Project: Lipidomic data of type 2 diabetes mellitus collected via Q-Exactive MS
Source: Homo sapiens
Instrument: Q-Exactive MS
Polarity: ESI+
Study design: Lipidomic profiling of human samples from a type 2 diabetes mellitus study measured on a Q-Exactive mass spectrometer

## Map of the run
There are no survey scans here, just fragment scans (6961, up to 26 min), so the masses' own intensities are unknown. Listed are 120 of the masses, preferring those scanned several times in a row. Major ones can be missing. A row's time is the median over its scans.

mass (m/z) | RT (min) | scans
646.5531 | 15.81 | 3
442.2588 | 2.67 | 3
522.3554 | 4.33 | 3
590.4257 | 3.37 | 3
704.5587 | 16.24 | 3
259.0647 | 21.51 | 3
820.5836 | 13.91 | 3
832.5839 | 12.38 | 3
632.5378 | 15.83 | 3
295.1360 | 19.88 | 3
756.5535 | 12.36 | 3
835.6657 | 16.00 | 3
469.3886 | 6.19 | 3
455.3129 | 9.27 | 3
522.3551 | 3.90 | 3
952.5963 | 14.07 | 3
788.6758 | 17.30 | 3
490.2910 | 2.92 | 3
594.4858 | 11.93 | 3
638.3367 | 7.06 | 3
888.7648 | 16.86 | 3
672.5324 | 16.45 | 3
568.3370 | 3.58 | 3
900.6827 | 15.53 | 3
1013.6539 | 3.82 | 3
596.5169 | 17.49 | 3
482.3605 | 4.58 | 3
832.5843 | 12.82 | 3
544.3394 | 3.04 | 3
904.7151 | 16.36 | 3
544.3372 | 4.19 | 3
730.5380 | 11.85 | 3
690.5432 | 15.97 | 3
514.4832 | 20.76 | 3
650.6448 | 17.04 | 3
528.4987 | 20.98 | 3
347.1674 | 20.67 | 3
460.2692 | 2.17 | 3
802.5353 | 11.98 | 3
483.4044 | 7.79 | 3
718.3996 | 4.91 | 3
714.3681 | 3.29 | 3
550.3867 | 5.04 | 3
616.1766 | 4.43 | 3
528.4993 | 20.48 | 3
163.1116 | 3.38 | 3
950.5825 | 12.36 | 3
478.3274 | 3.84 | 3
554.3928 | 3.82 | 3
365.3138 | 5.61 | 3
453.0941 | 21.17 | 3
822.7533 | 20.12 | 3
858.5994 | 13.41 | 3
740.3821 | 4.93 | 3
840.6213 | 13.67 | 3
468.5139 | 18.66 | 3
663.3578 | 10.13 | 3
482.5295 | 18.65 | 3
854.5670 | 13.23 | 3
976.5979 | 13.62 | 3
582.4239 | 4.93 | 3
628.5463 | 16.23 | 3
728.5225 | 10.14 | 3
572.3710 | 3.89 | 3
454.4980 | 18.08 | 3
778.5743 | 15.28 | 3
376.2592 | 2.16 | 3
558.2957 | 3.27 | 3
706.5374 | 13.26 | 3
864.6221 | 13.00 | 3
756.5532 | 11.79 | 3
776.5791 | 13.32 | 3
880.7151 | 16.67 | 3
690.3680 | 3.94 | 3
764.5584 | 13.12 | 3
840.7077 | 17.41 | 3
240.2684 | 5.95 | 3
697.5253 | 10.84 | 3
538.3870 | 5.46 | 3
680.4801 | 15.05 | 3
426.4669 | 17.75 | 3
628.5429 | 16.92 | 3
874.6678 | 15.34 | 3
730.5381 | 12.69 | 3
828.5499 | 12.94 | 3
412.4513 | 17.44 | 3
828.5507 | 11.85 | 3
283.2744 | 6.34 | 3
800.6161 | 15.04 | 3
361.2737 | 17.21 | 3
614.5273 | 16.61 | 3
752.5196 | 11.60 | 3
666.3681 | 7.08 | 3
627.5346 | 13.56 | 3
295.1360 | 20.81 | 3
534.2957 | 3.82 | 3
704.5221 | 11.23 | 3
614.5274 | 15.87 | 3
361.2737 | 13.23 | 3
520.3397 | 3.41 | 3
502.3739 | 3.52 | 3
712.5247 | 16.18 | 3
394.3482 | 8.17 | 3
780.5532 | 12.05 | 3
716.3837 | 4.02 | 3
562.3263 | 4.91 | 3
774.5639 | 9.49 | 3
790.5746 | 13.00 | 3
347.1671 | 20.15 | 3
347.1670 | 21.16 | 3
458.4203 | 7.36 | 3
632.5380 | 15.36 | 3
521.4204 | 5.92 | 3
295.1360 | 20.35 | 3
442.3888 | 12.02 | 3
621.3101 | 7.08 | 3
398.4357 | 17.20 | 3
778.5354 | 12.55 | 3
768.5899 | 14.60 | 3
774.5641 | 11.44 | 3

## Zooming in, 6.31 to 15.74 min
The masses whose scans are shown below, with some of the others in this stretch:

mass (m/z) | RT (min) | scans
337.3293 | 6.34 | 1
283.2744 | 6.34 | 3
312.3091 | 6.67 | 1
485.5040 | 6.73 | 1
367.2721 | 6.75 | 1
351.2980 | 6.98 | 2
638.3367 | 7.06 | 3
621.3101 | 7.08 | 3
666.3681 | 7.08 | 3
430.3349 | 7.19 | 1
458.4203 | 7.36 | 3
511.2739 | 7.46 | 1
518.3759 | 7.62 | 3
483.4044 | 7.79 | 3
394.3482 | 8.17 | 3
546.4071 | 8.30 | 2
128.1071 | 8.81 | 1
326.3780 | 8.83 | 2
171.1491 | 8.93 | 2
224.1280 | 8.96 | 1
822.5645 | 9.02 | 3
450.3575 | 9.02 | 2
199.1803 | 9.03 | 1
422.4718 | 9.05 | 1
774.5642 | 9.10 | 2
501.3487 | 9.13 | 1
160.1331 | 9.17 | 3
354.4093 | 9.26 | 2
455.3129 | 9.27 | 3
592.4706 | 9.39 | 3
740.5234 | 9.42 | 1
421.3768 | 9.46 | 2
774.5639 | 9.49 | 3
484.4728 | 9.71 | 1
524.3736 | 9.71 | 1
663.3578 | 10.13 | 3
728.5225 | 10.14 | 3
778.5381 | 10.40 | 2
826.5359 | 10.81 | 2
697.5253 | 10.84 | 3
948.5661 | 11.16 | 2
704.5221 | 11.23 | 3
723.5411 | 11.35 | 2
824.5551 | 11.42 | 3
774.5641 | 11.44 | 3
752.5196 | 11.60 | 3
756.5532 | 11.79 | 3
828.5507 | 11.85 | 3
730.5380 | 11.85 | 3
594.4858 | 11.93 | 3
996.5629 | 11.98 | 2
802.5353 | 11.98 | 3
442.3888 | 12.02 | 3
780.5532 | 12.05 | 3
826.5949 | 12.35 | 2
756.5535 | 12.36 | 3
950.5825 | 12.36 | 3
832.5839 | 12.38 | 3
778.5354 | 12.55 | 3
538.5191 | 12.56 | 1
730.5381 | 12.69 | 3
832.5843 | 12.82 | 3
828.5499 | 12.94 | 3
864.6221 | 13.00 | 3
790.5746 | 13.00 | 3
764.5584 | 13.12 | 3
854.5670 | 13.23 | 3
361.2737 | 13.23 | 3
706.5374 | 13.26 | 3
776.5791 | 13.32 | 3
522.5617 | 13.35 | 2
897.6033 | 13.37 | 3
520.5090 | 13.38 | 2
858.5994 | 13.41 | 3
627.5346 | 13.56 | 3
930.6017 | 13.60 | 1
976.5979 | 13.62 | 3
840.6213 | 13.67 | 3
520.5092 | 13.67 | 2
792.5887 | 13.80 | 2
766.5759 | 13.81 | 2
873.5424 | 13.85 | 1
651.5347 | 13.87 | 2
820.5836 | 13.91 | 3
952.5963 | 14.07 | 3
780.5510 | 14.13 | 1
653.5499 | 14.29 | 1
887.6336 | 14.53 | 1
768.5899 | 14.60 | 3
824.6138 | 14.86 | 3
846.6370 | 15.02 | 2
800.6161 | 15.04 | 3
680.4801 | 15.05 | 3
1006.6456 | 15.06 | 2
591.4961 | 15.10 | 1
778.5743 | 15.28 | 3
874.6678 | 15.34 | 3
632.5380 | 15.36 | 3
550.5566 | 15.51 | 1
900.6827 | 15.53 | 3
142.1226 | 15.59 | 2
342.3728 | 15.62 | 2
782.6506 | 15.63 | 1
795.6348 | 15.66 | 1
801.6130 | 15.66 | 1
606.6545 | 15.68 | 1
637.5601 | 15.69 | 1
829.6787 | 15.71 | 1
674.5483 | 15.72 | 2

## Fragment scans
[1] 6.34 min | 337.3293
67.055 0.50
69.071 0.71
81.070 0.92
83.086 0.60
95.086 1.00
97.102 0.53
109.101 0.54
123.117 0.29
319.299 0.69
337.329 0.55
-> Ion formula probably C22H42NO+. The selected precursor is its M+1 isotope peak. Estimated probability 0.64.

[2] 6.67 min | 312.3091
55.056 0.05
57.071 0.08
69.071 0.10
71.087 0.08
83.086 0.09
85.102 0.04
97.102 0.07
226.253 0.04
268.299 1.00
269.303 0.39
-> Ion formula probably C19H39N2O+. The selected precursor is its M+1 isotope peak.

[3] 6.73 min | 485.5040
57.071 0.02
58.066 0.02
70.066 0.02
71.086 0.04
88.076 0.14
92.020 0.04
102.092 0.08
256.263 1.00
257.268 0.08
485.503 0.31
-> Fragments with one fitting formula: 102.092 C5H12NO+, 88.076 C4H10NO+.

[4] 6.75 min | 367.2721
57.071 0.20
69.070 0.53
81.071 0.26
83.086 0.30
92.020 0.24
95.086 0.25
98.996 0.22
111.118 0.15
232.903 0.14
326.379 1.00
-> Fragments with one fitting formula: 111.118 C8H15+, 95.086 C7H11+, 83.086 C6H11+, 81.071 C6H9+, 69.070 C5H9+.

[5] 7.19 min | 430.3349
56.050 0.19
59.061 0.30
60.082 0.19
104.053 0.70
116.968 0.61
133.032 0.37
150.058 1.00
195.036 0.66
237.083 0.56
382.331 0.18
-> Likely formula C24H47NO3S ([M+H]+, ion C24H48NO3S+).

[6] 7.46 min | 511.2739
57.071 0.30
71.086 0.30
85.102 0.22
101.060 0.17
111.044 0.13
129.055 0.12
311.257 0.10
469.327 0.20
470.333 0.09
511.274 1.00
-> Ion formula C29H45KO3P+; adduct and structure open. This ion alone may not settle the call.

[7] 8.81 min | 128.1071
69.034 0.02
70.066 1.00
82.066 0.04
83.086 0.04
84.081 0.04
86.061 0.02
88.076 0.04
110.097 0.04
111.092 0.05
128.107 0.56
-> Ion formula C7H14NO+; adduct and structure open. Estimated probability 0.99.
Peak assignments: 128.107: precursor; 110.097: C7H12N+ (H2O lost); 84.081: C5H10N+ (C2H4O lost); 70.066: C4H8N+ (C3H6O lost)

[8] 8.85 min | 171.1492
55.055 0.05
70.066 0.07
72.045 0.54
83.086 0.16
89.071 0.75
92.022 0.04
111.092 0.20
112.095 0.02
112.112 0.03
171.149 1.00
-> Likely formula C9H18N2O ([M+H]+, ion C9H19N2O+). Estimated probability 0.92.
Peak assignments: 171.149: precursor; 112.112: C7H14N+ (C2H5NO lost); 111.092: C6H11N2+ (C3H8O lost); 89.071: C3H9N2O+ (C6H10 lost); 83.086: C6H11+ (C3H8N2O lost); 72.045: C3H6NO+ (C6H13N lost); 70.066: C4H8N+; 55.055: C4H7+
Ranked candidates for C9H18N2O [M+H]+: 3-Cyclohexyl-1,1-dimethylurea, CN(C)C(=O)NC1CCCCC1, p=0.28; none of these, p=0.72

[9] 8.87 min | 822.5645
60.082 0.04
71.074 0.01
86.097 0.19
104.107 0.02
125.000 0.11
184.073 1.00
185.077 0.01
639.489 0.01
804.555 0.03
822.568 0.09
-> Likely formula C46H80NO9P ([M+H]+, ion C46H81NO9P+). Estimated probability 0.91. Likely class: Glycerophospholipids.
Peak assignments: 822.568: precursor; 184.073: C5H15NO4P+; 125.000: C2H6O4P+; 86.097: C5H12N+; 60.082: C3H10N+

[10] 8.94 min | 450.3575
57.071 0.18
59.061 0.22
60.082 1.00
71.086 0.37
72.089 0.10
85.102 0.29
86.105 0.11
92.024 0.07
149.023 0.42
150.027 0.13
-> Ion formula C27H48NO4+; adduct and structure open. This ion alone may not settle the call. Estimated probability 0.94.
Peak assignments: 149.023: C8H5O3+; 85.102: C6H13+; 71.086: C5H11+; 57.071: C4H9+

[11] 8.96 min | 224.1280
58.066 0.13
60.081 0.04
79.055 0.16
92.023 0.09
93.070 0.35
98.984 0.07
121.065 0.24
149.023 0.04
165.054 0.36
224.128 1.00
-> Ion formula C12H18NO3+; adduct and structure open. Estimated probability 1.00.
Peak assignments: 224.128: precursor; 165.054: C9H9O3+ (C3H9N lost); 121.065: C8H9O+; 93.070: C7H9+; 79.055: C6H7+; 60.081: C3H10N+; 58.066: C3H8N+
Ranked candidates for C12H18NO3 [M]+: tyrosine betaine, C[N+](C)(C)C(Cc1ccc(O)cc1)C(=O)O, p=0.10; C[N+](C)(C)CC(OC(=O)O)c1ccccc1 (in silico), p=0.05; none of these, p=0.85

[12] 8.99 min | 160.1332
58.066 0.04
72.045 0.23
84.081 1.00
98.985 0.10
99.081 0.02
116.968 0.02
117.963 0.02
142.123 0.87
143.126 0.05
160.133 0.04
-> Ion formula C8H18NO2+; adduct and structure open. Estimated probability 1.00.
Peak assignments: 160.133: precursor; 142.123: C8H16NO+ (H2O lost); 84.081: C5H10N+ (C3H8O2 lost); 72.045: C3H6NO+ (C5H12O lost); 58.066: C3H8N+

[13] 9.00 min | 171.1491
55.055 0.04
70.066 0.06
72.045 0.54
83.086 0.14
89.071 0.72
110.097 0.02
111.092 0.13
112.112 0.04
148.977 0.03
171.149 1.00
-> Likely formula C9H18N2O ([M+H]+, ion C9H19N2O+). Estimated probability 0.92.
Peak assignments: 171.149: precursor; 112.112: C7H14N+ (C2H5NO lost); 111.092: C6H11N2+ (C3H8O lost); 89.071: C3H9N2O+ (C6H10 lost); 83.086: C6H11+ (C3H8N2O lost); 72.045: C3H6NO+ (C6H13N lost); 70.066: C4H8N+; 55.055: C4H7+
Ranked candidates for C9H18N2O [M+H]+: 3-Cyclohexyl-1,1-dimethylurea, CN(C)C(=O)NC1CCCCC1, p=0.28; none of these, p=0.72

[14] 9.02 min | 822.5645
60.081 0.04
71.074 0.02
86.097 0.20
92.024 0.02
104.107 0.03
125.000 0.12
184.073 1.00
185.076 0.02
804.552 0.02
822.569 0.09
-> Likely formula C46H80NO9P ([M+H]+, ion C46H81NO9P+). Estimated probability 0.91. Likely class: Glycerophospholipids.
Peak assignments: 822.569: precursor; 184.073: C5H15NO4P+; 125.000: C2H6O4P+; 86.097: C5H12N+; 60.081: C3H10N+

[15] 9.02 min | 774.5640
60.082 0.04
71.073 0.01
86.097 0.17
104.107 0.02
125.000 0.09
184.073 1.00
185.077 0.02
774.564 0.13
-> Ion formula C42H81NO9P+; adduct and structure open. Estimated probability 0.95. Likely class: Glycerophospholipids.
Peak assignments: 774.564: precursor; 184.073: C5H15NO4P+; 125.000: C2H6O4P+; 86.097: C5H12N+

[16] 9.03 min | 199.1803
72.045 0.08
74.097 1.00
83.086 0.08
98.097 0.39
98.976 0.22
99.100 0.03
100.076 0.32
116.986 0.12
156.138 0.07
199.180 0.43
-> Likely formula C11H22N2O ([M+H]+, ion C11H23N2O+). Estimated probability 0.97.
Peak assignments: 199.180: precursor; 156.138: C9H18NO+ (C2H5N lost); 100.076: C5H10NO+ (C6H13N lost); 98.097: C6H12N+; 83.086: C6H11+; 74.097: C4H12N+; 72.045: C3H6NO+
Ranked candidates for C11H22N2O [M+H]+: 3-cyclohexyl-1,1-diethylurea, CCN(CC)C(=O)NC1CCCCC1, p=0.14; none of these, p=0.86

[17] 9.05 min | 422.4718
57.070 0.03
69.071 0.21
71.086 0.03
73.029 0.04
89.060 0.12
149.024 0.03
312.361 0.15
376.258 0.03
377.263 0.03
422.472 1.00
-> Fragments with one fitting formula: 89.060 C4H9O2+, 73.029 C3H5O2+, 71.086 C5H11+, 57.070 C4H9+. Commonly read as 89.060 (polyethylene glycol unit), though other structures fit.

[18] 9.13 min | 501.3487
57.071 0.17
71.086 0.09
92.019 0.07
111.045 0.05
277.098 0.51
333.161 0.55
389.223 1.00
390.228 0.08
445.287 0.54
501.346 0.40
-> Likely formula C31H49O3P ([M+H]+, ion C31H50O3P+).

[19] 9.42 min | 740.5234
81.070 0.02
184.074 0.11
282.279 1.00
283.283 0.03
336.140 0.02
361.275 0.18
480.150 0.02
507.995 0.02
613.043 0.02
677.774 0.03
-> Ion formula C41H75NO8P+; adduct and structure open.

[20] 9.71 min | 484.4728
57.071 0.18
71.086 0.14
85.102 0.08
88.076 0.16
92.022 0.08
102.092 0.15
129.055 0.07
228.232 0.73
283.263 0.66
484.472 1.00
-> Ion formula probably C30H62NO3+. Estimated probability 0.66.
Peak assignments: 484.472: precursor; 283.263: C18H35O2+; 228.232: C14H30NO+; 129.055: C6H9O3+; 85.102: C6H13+; 71.086: C5H11+; 57.071: C4H9+

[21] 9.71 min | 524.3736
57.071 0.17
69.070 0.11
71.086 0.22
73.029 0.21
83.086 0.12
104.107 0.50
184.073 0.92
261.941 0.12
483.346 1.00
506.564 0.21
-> Fragments with one fitting formula: 104.107 C5H14NO+, 83.086 C6H11+, 73.029 C3H5O2+, 71.086 C5H11+, 69.070 C5H9+. Commonly read as 104.107 (choline), though other structures fit.

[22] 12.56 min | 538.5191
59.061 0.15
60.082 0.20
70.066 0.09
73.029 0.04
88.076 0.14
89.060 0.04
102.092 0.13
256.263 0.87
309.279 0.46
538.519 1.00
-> Ion formula probably C34H68NO3+.

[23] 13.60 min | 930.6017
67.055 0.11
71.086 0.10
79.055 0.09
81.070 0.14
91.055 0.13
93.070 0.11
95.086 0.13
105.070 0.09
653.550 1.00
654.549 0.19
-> Fragments with one fitting formula: 105.070 C8H9+, 95.086 C7H11+, 93.070 C7H9+, 91.055 C7H7+, 81.070 C6H9+, 79.055 C6H7+, 71.086 C5H11+, 67.055 C5H7+.

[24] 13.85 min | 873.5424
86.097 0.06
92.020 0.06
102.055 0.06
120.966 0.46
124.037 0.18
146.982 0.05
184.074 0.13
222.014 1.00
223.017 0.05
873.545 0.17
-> Fragments with one fitting formula: 102.055 C4H8NO2+, 86.097 C5H12N+.

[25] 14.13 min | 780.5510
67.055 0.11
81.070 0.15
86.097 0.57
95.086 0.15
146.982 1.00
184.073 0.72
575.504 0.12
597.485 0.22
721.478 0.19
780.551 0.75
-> Probably PC 34:2, C42H80NO8P, as [M+Na]+. This ion alone may not settle the call. Estimated probability 0.88.
Peak assignments: 780.551: precursor; 721.478: C39H71NaO8P+ (C3H9N lost); 597.485: C37H66NaO4+; 146.982: C2H5NaO4P+; 95.086: C7H11+; 86.097: C5H12N+; 81.070: C6H9+; 67.055: C5H7+

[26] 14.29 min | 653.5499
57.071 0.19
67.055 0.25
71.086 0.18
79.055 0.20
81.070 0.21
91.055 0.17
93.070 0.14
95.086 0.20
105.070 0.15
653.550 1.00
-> Likely formula C43H74O5 ([M+H-H2O]+, ion C43H73O4+). Estimated probability 0.87. Likely class: Glycerolipids.
Peak assignments: 653.550: precursor; 105.070: C8H9+; 95.086: C7H11+; 93.070: C7H9+; 91.055: C7H7+; 81.070: C6H9+; 79.055: C6H7+; 71.086: C5H11+; 67.055: C5H7+; 57.071: C4H9+

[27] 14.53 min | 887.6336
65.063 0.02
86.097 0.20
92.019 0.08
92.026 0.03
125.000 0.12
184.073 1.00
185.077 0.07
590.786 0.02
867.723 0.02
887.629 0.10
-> Probably PC 44:8, C52H88NO8P, as [M+H]+. The selected precursor is its M+1 isotope peak. Estimated probability 0.77.

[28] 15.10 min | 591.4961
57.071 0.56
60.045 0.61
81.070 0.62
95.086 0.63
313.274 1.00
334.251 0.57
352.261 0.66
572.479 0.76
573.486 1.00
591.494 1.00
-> Ion formula probably C35H68NaO5+. Estimated probability 0.66.
Peak assignments: 591.494: precursor; 573.486: C35H66NaO4+ (H2O lost); 313.274: C19H37O3+; 95.086: C7H11+; 81.070: C6H9+; 57.071: C4H9+

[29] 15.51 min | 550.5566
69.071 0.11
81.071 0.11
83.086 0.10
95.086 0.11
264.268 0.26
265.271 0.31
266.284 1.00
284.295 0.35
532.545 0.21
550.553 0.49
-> Ion formula C36H72NO2+; adduct and structure open.

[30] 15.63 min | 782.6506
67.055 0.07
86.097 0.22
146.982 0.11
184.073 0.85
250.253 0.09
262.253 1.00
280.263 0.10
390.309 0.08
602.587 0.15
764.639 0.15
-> Fragments with one fitting formula: 86.097 C5H12N+.

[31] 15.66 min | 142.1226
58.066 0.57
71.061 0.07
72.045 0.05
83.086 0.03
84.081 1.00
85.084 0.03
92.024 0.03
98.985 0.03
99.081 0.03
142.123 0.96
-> Likely formula C8H15NO ([M+H]+, ion C8H16NO+). Estimated probability 0.72.
Peak assignments: 142.123: precursor; 84.081: C5H10N+ (C3H6O lost); 72.045: C3H6NO+ (C5H10 lost); 58.066: C3H8N+ (C5H8O lost)

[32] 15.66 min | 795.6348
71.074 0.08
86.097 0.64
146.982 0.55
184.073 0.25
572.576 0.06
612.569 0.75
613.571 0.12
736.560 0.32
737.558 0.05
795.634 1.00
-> Ion formula C44H89N2NaO6P+; adduct and structure open. Estimated probability 0.94.
Peak assignments: 795.634: precursor; 737.558: C40H79N2NaO6P+ (C4H10 lost); 572.576: C37H75NNaO+; 146.982: C2H5NaO4P+; 86.097: C5H12N+

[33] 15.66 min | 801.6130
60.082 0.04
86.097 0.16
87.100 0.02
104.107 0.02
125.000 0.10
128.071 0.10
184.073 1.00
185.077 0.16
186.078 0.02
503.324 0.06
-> Fragments with one fitting formula: 128.071 C6H10NO2+, 86.097 C5H12N+.

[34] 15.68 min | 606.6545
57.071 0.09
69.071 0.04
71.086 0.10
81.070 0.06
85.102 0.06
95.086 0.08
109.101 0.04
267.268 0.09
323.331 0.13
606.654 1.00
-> Fragments with one fitting formula: 109.101 C8H13+, 95.086 C7H11+, 85.102 C6H13+, 81.070 C6H9+, 71.086 C5H11+, 69.071 C5H9+.

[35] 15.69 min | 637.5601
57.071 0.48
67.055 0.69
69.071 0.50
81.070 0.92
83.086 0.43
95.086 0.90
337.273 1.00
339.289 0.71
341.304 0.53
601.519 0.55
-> Ion formula probably C39H74NO5+. The selected precursor is its M+1 isotope peak. Estimated probability 0.60.

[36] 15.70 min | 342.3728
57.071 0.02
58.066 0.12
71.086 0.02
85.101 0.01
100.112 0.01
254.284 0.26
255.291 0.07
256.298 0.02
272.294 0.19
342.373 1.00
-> Ion formula C22H48NO+; adduct and structure open.

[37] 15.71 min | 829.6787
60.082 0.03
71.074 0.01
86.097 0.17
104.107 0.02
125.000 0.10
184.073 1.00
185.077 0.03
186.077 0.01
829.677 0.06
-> Ion formula probably C47H94N2O7P+. Estimated probability 0.64.
Peak assignments: 829.677: precursor; 184.073: C5H15NO4P+; 125.000: C2H6O4P+; 86.097: C5H12N+

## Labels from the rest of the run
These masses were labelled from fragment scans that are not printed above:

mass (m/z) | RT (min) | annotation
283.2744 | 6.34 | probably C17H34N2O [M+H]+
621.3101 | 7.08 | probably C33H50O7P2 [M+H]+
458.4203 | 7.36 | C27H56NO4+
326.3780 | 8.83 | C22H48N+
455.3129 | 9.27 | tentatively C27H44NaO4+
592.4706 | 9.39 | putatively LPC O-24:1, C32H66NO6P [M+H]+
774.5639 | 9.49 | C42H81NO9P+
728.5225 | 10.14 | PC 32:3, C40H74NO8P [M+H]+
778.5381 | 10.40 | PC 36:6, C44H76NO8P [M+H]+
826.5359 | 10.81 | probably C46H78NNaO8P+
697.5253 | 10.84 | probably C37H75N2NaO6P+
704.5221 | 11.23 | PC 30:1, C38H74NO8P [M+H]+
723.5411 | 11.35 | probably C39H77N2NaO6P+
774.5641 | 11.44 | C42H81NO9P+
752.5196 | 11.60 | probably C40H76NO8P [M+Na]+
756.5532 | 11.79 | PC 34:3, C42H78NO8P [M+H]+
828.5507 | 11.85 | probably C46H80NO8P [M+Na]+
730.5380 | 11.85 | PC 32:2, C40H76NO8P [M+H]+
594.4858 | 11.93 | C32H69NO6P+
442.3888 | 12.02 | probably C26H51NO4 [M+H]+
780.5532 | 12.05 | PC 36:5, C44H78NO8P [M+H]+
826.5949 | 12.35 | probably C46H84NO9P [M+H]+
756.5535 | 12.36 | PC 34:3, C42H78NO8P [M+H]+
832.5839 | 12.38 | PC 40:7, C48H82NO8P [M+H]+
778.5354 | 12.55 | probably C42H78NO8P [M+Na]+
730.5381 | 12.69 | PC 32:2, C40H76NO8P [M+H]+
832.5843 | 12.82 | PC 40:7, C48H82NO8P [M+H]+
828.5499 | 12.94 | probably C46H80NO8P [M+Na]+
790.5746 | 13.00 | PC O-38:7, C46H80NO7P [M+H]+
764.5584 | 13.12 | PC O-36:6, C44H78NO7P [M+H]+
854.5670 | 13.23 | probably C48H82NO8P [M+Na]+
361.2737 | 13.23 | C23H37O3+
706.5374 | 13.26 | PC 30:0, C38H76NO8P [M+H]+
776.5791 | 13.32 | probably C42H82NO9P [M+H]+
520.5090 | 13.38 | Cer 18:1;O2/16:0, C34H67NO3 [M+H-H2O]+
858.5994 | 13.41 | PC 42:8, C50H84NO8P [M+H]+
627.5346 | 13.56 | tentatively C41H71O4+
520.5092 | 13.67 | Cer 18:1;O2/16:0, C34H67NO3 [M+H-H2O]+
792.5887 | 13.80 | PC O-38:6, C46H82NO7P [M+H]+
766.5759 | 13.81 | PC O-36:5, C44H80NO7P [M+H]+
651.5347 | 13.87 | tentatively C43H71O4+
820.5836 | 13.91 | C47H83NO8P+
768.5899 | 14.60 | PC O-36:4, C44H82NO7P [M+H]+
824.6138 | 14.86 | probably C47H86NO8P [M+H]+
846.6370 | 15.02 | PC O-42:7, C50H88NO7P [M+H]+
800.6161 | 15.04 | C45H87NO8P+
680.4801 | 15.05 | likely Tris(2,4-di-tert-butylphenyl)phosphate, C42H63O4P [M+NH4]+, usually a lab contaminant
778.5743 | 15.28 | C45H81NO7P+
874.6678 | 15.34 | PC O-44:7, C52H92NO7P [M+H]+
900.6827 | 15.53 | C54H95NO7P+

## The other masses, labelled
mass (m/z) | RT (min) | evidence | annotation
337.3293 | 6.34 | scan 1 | perhaps an isotope peak of C22H42NO+
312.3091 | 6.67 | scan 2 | perhaps an isotope peak of C19H39N2O+
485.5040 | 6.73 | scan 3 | unassigned
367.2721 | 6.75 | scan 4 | unassigned
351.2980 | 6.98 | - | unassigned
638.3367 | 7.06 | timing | probably [M+NH4]+ of the molecule that gives 621.3101 (C33H50O7P2)
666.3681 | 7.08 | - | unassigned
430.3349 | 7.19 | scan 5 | probably C24H47NO3S [M+H]+
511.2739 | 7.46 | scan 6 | probably C29H45KO3P+
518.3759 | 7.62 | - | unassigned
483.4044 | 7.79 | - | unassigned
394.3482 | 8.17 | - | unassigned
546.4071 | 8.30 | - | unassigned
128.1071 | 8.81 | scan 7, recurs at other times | C7H14NO+ (perhaps background, or a peak's tail)
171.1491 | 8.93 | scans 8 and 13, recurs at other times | probably C9H18N2O [M+H]+ (perhaps background, or a peak's tail)
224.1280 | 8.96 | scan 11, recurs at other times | C12H18NO3+ (perhaps background, or a peak's tail)
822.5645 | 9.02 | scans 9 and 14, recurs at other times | probably C46H80NO9P [M+H]+ (perhaps background, or a peak's tail)
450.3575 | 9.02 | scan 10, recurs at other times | probably C27H48NO4+ (perhaps background, or a peak's tail)
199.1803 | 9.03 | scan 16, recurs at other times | probably C11H22N2O [M+H]+ (perhaps background, or a peak's tail)
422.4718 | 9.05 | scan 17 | unassigned
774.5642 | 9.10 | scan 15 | C42H81NO9P+
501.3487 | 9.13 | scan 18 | probably C31H49O3P [M+H]+
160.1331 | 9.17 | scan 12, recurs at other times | C8H18NO2+ (perhaps background, or a peak's tail)
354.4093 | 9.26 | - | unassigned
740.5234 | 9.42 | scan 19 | probably C41H75NO8P+
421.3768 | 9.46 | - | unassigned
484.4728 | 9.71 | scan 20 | tentatively C30H62NO3+
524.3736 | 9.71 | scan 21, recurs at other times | unassigned (perhaps background, or a peak's tail)
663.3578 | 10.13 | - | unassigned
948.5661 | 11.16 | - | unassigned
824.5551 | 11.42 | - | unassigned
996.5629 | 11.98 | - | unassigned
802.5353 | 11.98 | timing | probably [M+Na]+ of the molecule that gives 780.5532 (PC 36:5)
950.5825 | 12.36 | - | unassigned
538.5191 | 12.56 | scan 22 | tentatively C34H68NO3+
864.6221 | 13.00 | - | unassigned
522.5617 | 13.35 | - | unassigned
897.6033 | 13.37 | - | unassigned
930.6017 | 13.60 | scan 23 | unassigned
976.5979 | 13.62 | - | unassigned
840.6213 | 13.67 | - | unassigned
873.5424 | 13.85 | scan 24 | unassigned
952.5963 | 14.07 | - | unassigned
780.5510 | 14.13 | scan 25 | likely PC 34:2, C42H80NO8P [M+Na]+
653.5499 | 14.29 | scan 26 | probably C43H74O5 [M+H-H2O]+
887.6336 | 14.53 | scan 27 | perhaps an isotope peak of C52H89NO8P+
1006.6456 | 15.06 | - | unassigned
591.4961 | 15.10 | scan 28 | tentatively C35H68NaO5+
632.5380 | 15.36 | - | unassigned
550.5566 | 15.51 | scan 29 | probably C36H72NO2+
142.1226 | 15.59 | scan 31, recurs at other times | probably C8H15NO [M+H]+ (perhaps background, or a peak's tail)
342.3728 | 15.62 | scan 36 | probably C22H48NO+
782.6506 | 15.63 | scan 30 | unassigned
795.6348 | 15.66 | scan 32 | C44H89N2NaO6P+
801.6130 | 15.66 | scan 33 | unassigned
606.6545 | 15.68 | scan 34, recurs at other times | unassigned (perhaps background, or a peak's tail)
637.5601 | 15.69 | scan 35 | perhaps an isotope peak of C39H74NO5+
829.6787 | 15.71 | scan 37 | tentatively C47H94N2O7P+
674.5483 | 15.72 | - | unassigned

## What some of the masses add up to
- At 7.08 min, 2 masses probably come from one molecule, C33H50O7P2: 621.3101 [M+H]+ and 638.3367 [M+NH4]+.
- At 12.05 min, 2 masses probably come from one molecule, PC 36:5 (C44H78NO8P): 780.5532 [M+H]+ and 802.5353 [M+Na]+.